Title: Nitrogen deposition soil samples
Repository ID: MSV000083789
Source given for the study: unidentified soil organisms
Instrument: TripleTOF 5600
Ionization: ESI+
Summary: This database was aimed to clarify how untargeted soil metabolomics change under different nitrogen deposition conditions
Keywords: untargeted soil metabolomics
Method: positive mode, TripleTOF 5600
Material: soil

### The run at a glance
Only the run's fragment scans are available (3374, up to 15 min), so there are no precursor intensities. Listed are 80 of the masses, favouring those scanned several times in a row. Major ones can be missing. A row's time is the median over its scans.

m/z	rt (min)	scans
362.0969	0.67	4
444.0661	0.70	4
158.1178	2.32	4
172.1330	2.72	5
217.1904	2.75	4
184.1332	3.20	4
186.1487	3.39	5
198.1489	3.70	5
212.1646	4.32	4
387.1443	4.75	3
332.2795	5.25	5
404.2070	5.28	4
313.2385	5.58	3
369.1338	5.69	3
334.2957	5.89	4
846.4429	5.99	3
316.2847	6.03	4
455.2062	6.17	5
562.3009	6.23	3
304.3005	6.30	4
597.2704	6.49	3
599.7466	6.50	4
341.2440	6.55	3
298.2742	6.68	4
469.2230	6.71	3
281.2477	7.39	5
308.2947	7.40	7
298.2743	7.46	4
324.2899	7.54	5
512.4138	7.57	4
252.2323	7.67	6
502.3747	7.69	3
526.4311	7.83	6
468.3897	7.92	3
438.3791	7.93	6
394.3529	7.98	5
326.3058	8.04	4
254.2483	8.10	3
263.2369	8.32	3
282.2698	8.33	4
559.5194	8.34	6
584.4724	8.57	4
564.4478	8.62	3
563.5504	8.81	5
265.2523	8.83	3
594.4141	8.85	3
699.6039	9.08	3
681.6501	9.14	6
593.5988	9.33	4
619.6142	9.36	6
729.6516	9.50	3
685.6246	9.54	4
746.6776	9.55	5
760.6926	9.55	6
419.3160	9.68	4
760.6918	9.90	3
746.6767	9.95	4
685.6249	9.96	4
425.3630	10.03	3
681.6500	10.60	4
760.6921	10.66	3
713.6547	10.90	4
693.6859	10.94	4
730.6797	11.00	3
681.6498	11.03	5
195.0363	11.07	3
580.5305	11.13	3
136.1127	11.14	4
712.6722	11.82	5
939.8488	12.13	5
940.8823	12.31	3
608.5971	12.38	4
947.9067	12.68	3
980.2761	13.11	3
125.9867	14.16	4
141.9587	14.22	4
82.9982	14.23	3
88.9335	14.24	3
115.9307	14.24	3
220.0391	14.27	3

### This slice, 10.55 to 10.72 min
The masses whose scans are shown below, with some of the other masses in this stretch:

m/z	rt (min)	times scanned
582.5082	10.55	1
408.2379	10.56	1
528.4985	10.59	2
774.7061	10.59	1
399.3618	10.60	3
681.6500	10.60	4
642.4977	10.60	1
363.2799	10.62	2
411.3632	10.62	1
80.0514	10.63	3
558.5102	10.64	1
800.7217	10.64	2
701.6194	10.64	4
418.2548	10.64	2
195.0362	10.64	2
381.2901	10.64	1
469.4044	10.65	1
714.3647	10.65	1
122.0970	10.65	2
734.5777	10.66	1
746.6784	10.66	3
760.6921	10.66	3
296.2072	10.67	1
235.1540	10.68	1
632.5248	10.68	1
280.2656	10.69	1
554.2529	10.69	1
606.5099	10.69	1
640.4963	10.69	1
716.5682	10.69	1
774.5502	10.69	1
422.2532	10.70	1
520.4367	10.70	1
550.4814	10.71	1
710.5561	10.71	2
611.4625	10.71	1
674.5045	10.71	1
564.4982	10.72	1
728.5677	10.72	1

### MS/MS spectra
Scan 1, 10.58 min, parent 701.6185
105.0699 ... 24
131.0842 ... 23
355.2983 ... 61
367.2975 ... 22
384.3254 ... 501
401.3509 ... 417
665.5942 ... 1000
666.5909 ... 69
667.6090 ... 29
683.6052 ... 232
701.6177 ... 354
Tentatively CCCCCCC(O)CCCCCCCCCCC(=O)NCc1cccc(CNC(=O)CCCCCCCCCCC(O)CCCCCC)c1 or a related isomer (C44H80N2O4, [M+H]+). Likely class: Fatty Acyls.
Annotated peaks:
  384.3254 C26H42NO+
  401.3509 C26H45N2O+
  665.5942 C44H77N2O2+
  683.6052 C44H79N2O3+
  701.6177 precursor

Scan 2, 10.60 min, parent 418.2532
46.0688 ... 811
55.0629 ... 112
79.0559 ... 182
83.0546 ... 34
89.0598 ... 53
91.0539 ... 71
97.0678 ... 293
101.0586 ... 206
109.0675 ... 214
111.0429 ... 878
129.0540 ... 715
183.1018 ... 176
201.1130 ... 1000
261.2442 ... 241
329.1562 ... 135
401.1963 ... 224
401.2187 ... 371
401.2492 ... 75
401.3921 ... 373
By mass alone: 89.0598 C4H9O2+, 79.0559 C6H7+.

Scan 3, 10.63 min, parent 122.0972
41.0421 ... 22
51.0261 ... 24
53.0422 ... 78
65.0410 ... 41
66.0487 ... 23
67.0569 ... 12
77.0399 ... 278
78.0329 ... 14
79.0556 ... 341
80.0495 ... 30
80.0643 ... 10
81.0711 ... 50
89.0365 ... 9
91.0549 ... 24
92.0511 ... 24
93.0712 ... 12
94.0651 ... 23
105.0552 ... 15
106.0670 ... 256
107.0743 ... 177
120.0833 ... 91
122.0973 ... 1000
Likely formula C8H11N ([M+H]+, ion C8H12N+).
Annotated peaks:
  77.0399 C6H5+
  78.0329 C5H4N+
  79.0556 C6H7+
  80.0495 C5H6N+
  81.0711 C6H9+
  91.0549 C7H7+
  92.0511 C6H6N+
  94.0651 C6H8N+
  122.0973 precursor
Possible structures for C8H11N [M+H]+ (probability):
  2,4,6-Trimethylpyridine, Cc1cc(C)nc(C)c1 0.15
  2,3,6-trimethylpyridine, Cc1ccc(C)c(C)n1 0.06
  2,3,5-Trimethylpyridine, Cc1cnc(C)c(C)c1 0.04
  other 0.75

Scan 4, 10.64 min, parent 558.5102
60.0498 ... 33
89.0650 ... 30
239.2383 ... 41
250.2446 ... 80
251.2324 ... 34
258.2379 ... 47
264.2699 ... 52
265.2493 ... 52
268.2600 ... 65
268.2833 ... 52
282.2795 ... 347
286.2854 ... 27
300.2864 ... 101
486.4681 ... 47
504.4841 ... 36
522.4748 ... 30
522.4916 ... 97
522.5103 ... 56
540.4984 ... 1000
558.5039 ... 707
Best ion formula, uncertain: C33H68NO5+. Another ion of the same compound would help confirm this.
Annotated peaks:
  239.2383 C16H31O+
  264.2699 C18H34N+
  282.2795 C18H36NO+
  486.4681 C33H60NO+
  522.4916 C33H64NO3+
  540.4984 C33H66NO4+
  558.5039 precursor

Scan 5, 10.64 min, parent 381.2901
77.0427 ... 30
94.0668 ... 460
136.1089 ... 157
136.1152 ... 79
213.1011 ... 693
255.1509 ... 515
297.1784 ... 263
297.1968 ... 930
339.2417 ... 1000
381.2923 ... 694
Tentatively 1,3-bis[2,6-di(propan-2-yl)phenyl]urea, CC(C)c1cccc(C(C)C)c1NC(=O)Nc1c(C(C)C)cccc1C(C)C or a related isomer (C25H36N2O, [M+H]+). Likely class: Benzene and substituted derivatives.
Annotated peaks:
  213.1011 C13H13N2O+
  255.1509 C16H19N2O+
  297.1968 C19H25N2O+
  339.2417 C22H31N2O+
  381.2923 precursor
Possible structures for C25H36N2O [M+H]+ (probability):
  1,3-bis[2,6-di(propan-2-yl)phenyl]urea, CC(C)c1cccc(C(C)C)c1NC(=O)Nc1c(C(C)C)cccc1C(C)C 0.37
  other 0.63

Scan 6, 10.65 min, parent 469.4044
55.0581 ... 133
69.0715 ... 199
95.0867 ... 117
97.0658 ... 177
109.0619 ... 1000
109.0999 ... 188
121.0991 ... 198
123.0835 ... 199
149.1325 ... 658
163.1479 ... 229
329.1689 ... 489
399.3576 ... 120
By mass alone: 95.0867 C7H11+, 69.0715 C5H9+.

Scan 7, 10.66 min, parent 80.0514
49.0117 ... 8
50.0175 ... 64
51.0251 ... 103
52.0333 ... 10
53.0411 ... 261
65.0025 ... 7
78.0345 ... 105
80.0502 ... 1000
Precursor loses HCN to 53.0411. By mass alone: 78.0345 C5H4N+.

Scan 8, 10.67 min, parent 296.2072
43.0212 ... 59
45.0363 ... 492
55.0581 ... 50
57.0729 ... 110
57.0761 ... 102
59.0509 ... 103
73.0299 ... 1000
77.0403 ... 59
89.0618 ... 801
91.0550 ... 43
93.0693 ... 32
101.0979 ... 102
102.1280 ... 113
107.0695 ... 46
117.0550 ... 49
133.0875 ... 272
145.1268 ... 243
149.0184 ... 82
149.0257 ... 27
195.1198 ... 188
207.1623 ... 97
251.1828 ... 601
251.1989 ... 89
By mass alone: 102.1280 C6H16N+, 73.0299 C3H5O2+.

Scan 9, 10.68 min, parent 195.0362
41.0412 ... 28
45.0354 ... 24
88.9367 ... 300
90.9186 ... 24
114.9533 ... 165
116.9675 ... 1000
Reads as inorganic or metal-containing ion.

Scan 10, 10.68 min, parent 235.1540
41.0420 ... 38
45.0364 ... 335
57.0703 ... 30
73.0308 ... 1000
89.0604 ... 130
The ion is C11H23O5+. A better scan would help confirm this. Some main peaks are unassigned, so the spectrum may be mixed.

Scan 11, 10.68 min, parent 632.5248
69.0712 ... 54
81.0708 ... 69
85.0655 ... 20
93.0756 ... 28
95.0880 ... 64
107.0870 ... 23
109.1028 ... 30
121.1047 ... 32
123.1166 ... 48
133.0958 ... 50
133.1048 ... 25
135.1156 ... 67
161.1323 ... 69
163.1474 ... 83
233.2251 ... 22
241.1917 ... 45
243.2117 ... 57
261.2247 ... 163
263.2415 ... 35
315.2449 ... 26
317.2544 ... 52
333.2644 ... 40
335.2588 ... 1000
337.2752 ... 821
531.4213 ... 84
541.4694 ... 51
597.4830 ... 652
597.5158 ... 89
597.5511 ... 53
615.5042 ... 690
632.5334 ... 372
diacylglycerol; DG 18:2_18:3; C39H66O5; [M+NH4]+.
Annotated peaks:
  69.0712 C5H9+
  81.0708 C6H9+
  123.1166 C9H15+
  135.1156 C10H15+
  161.1323 C12H17+
  163.1474 C12H19+
  243.2117 C18H27+
  335.2588 C21H35O3+
  337.2752 C21H37O3+
  597.4830 C39H65O4+
  615.5042 C39H67O5+

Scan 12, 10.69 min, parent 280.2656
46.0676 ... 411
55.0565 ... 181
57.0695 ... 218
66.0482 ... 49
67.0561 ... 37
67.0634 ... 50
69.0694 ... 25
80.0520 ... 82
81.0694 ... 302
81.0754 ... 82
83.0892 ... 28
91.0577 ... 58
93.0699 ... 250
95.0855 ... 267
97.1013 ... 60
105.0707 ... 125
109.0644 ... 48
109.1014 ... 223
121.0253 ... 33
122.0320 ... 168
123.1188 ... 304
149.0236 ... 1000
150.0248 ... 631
Best ion formula, uncertain: C18H34NO+. May be an in-source fragment. Some main peaks are unassigned, so the spectrum may be mixed.

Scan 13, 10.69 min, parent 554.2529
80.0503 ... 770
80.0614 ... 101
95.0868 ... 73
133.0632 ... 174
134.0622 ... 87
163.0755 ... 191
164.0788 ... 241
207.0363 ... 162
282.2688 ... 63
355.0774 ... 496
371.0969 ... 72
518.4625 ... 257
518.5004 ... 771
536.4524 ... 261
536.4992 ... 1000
By mass alone: 95.0868 C7H11+, 80.0503 C5H6N+.

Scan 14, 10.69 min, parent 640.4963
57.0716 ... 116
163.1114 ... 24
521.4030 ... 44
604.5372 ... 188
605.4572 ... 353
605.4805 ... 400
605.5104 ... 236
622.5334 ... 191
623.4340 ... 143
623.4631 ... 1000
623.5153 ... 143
Formula candidates: C40H66NO5+ 0.16. Precursor loses H2O + NH3 to 605.4572.

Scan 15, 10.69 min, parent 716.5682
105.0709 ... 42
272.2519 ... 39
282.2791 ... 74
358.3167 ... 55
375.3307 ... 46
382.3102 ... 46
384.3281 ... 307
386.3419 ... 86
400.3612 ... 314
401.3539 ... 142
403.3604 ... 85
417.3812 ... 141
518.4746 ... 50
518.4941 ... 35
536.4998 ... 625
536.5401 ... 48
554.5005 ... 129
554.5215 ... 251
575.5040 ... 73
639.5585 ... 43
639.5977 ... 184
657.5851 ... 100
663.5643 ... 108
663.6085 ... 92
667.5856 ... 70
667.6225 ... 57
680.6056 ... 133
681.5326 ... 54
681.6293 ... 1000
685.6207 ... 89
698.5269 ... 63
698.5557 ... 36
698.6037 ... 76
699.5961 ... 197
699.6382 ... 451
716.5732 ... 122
Best ion formula, uncertain: C40H78NO9+.

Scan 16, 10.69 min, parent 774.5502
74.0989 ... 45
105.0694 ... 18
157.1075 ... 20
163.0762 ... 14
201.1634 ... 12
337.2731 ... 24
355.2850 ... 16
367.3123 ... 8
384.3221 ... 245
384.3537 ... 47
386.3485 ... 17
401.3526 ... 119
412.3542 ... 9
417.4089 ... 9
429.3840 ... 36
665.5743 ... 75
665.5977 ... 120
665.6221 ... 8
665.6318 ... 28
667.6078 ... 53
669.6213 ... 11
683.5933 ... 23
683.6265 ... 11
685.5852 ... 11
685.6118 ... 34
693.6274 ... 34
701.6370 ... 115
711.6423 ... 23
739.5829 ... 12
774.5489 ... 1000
Best ion formula, uncertain: C43H77NNaO9+. Another ion of the same compound would help confirm this.

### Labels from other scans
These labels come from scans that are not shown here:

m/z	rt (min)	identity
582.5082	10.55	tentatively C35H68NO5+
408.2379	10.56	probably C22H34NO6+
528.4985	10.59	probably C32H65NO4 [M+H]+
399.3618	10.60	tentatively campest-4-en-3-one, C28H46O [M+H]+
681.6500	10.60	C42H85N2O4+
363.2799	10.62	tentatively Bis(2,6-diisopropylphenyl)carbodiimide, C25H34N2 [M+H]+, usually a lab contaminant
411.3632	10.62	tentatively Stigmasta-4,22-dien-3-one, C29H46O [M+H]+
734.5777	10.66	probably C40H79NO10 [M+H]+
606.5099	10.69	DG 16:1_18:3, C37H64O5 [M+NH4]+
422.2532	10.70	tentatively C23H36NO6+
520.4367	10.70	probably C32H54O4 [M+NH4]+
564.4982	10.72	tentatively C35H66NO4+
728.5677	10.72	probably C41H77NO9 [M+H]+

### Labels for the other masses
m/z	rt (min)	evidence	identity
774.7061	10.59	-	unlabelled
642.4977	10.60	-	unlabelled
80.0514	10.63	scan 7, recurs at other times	unlabelled (perhaps background, or a peak's tail)
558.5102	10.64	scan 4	tentatively C33H68NO5+
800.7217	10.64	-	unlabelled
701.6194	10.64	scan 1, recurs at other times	tentatively CCCCCCC(O)CCCCCCCCCCC(=O)NCc1cccc(CNC(=O)CCCCCCCCCCC(O)CCCCCC)c1 or an isomer, C44H80N2O4 [M+H]+, usually a lab contaminant (perhaps background, or a peak's tail)
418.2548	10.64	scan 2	unlabelled
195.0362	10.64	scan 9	probably an inorganic or metal-containing ion
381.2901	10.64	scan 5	tentatively 1,3-bis[2,6-di(propan-2-yl)phenyl]urea or an isomer, C25H36N2O [M+H]+, usually a lab contaminant
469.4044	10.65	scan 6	unlabelled
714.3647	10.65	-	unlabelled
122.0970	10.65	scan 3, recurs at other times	probably C8H11N [M+H]+ (perhaps background, or a peak's tail)
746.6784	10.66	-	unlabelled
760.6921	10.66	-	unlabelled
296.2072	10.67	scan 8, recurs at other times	unlabelled (perhaps background, or a peak's tail)
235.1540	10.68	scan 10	probably C11H23O5+ (the spectrum may be mixed)
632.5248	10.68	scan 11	DG 18:2_18:3, C39H66O5 [M+NH4]+
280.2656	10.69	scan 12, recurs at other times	tentatively C18H34NO+ (the spectrum may be mixed) (perhaps background, or a peak's tail)
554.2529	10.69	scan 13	unlabelled
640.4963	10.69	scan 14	unlabelled
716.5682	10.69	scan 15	tentatively C40H78NO9+
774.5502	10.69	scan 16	tentatively C43H77NNaO9+
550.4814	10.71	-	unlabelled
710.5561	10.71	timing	probably [M+H-H2O]+ of the molecule that gives 728.5677 (C41H77NO9)
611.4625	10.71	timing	probably [M+Na]+ of the molecule that gives 606.5099 (DG 16:1_18:3)
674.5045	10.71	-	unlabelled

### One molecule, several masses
- At 10.69 min, 2 masses probably come from one molecule, DG 16:1_18:3 (C37H64O5): 606.5099 [M+NH4]+ and 611.4625 [M+Na]+.
- At 10.72 min, 2 masses probably come from one molecule, C41H77NO9: 728.5677 [M+H]+ and 710.5561 [M+H-H2O]+.